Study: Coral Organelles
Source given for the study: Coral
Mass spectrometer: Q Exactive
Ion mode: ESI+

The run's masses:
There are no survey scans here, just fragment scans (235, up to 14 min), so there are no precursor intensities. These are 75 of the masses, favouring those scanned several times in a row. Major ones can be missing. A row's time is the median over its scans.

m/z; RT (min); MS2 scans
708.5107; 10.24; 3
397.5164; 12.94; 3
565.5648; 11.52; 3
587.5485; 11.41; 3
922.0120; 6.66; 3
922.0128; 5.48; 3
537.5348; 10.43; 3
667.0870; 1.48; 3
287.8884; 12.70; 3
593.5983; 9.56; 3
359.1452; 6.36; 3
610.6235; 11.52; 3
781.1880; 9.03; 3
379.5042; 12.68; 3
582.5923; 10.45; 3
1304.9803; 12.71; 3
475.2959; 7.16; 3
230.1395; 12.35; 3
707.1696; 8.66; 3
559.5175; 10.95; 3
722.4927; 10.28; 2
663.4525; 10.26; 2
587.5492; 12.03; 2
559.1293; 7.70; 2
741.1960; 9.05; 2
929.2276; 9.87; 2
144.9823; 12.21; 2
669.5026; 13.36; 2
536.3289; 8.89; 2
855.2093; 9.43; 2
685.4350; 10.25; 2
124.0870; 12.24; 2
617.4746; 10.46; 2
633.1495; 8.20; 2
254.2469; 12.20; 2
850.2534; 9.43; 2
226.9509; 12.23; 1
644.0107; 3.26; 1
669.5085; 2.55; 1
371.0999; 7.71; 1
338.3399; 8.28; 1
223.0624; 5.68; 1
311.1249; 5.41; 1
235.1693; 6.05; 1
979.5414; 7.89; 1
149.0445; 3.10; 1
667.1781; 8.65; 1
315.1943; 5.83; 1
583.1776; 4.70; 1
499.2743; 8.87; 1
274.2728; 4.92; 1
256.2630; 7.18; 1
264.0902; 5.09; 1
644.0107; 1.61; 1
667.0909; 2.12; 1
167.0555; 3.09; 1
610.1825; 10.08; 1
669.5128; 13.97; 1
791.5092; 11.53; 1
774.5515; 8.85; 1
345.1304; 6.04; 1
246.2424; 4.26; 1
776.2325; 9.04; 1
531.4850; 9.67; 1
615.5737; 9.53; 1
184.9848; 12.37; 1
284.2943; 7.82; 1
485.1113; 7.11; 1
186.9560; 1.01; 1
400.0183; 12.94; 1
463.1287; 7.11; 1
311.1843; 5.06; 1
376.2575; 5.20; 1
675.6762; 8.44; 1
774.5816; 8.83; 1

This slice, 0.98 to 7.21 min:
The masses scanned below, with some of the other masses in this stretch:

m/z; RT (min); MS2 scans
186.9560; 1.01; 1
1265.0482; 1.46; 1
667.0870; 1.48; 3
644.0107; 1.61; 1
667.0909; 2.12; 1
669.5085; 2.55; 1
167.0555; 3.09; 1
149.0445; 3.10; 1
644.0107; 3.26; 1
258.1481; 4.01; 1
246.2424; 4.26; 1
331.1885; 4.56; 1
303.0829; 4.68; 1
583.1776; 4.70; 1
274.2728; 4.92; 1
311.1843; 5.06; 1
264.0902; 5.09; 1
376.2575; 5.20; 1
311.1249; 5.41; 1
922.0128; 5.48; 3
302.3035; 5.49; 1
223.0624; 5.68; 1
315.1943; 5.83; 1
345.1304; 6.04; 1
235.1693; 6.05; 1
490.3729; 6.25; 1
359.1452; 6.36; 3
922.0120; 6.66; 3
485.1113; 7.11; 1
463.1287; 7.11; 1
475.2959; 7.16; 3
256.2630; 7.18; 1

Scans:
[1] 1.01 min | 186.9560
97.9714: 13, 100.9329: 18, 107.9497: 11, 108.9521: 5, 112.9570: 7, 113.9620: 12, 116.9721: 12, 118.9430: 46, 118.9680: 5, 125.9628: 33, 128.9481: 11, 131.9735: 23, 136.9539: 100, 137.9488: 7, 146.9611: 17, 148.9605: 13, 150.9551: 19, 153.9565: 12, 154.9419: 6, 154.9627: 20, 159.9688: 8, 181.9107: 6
Likely inorganic or metal-containing ion. Estimated probability 0.80.

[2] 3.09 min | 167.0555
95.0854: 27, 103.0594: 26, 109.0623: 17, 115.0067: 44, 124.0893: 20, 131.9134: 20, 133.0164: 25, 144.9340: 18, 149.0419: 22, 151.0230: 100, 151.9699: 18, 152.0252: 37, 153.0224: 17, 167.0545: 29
Ion formula C5H11O6+; adduct and structure open. A better scan would help confirm this. Much of the strong signal is not assigned to this ion.

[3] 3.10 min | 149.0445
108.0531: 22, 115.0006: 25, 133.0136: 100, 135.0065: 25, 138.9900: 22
C5H9O5+; most likely C5H8O5 as [M+H]+. No structure assigned. Estimated probability 0.77.
Ranked candidates for C5H8O5 [M+H]+:
Ribono-1,4-lactone, O=C1OC(CO)C(O)C1O, p=0.31
other, p=0.69
Assigned peaks:
133.0136 C4H5O5+ (CH4 lost)

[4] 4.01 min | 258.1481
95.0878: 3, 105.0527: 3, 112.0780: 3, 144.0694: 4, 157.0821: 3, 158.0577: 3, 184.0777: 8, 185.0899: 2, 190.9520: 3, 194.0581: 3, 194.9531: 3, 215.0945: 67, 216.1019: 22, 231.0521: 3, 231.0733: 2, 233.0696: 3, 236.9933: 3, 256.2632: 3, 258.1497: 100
Tentative composition C16H20NO2+. A better scan would help confirm this. Estimated probability 0.66.
Assigned peaks:
215.0945 C13H13NO2+•
216.1019 C13H14NO2+ (C3H6 lost)
258.1497 C16H20NO2+ (precursor)

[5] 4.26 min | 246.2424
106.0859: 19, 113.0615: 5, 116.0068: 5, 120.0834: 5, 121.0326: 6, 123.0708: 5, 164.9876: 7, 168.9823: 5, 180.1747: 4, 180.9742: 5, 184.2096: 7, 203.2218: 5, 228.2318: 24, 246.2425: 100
Tentative composition C14H32NO2+.

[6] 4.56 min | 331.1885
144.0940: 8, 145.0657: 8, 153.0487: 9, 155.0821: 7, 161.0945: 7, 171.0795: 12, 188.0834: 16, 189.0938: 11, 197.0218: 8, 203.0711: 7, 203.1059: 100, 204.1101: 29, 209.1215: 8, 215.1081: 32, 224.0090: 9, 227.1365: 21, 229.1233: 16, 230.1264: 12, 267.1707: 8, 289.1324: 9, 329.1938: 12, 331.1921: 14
Tentative composition C18H28NaO4+. A better scan would help confirm this.

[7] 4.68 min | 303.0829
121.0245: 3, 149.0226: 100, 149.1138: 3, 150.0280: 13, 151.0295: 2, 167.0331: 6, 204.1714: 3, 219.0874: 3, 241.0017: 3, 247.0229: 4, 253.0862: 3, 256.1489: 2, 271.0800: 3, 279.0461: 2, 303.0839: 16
Tentative composition C14H16NaO6+. A better scan would help confirm this. Estimated probability 0.71.
Assigned peaks:
149.0226 C8H5O3+
167.0331 C8H7O4+
303.0839 C14H16NaO6+ (precursor)

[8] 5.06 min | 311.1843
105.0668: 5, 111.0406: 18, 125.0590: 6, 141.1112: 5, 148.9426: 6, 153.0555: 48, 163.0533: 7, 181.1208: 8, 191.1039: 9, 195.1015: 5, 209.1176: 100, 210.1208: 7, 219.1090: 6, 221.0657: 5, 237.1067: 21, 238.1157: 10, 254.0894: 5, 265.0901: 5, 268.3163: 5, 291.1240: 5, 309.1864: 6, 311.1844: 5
Formula: undetermined. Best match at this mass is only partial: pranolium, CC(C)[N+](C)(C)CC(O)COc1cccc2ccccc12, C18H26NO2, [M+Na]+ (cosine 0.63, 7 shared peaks).

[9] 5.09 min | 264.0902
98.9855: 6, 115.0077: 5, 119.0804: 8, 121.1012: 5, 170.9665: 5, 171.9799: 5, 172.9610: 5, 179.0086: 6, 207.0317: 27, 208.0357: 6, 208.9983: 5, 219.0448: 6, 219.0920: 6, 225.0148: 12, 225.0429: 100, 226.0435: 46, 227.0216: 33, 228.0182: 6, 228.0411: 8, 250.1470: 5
Likely siloxane background ion. Estimated probability 0.95.

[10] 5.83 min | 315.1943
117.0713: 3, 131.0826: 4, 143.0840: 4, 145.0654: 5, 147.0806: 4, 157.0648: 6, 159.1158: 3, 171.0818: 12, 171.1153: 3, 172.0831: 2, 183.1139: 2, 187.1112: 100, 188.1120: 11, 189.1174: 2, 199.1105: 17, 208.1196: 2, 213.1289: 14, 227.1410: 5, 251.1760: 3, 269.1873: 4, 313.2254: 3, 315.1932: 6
Tentative composition C20H27O3+. A better scan would help confirm this. Estimated probability 0.74.
Assigned peaks:
145.0654 C10H9O+
157.0648 C11H9O+
187.1112 C13H15O+
315.1932 C20H27O3+ (precursor)

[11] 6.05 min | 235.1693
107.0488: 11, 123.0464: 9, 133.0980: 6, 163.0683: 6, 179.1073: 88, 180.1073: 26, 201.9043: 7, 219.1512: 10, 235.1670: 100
Mass differences fit C4H8 to 179.1073. Ranked ion formulas (unconfirmed): C15H23O2+, score 0.47. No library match.

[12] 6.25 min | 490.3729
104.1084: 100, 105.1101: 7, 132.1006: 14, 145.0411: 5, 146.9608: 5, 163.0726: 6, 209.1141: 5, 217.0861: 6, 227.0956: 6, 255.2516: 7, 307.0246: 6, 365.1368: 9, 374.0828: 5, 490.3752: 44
Tentative composition C26H52NO7+. A better scan would help confirm this.

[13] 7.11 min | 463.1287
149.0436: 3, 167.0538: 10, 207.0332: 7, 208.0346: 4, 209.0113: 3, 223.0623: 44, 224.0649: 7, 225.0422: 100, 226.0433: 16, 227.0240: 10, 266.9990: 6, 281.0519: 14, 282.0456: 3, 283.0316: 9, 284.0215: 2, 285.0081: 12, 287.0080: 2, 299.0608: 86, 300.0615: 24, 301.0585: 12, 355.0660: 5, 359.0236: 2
Formula: undetermined. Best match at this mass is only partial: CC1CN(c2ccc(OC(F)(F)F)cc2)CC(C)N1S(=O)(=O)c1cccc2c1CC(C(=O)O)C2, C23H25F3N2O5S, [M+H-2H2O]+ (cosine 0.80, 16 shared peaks).

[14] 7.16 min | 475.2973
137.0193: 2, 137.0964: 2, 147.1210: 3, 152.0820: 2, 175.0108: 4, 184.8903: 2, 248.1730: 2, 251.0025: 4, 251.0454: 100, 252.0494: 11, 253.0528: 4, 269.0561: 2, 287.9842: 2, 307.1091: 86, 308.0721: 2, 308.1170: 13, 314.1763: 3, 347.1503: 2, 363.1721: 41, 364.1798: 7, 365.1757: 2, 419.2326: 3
Ion formula C28H44O4P+; adduct and structure open. Estimated probability 0.98. Class: Organic phosphoric acids and derivatives. A better scan would help confirm this.
Assigned peaks:
307.1091 C16H20O4P+
308.1170 C16H21O4P+•
363.1721 C20H28O4P+

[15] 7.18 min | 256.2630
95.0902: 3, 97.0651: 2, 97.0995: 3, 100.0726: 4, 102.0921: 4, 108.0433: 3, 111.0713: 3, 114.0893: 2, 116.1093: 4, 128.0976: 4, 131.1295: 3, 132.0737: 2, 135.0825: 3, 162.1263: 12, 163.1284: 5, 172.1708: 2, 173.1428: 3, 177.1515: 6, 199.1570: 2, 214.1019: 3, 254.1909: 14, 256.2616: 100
Formula: undetermined. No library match.

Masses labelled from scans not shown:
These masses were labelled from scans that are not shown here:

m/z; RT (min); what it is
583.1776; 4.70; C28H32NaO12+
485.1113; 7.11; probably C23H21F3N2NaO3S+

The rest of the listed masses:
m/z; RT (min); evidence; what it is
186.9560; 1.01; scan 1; probably an inorganic or metal-containing ion
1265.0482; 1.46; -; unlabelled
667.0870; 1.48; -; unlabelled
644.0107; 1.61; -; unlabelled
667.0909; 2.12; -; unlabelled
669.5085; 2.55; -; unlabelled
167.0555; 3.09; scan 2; probably C5H11O6+ (the spectrum may be mixed)
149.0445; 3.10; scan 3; probably C5H8O5 [M+H]+
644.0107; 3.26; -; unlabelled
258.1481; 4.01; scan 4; tentatively C16H20NO2+
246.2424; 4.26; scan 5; tentatively C14H32NO2+
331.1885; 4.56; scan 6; tentatively C18H28NaO4+
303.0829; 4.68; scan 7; tentatively C14H16NaO6+
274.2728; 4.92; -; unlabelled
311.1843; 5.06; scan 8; unlabelled
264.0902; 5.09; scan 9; probably a siloxane background ion
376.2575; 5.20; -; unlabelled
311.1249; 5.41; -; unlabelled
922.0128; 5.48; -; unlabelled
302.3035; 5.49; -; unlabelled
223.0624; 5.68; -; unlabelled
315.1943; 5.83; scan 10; tentatively C20H27O3+
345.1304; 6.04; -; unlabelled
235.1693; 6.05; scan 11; unlabelled
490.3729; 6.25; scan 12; tentatively C26H52NO7+
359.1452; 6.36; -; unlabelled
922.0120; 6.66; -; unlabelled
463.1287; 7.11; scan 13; unlabelled
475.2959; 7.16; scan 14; probably C28H44O4P+
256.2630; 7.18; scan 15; unlabelled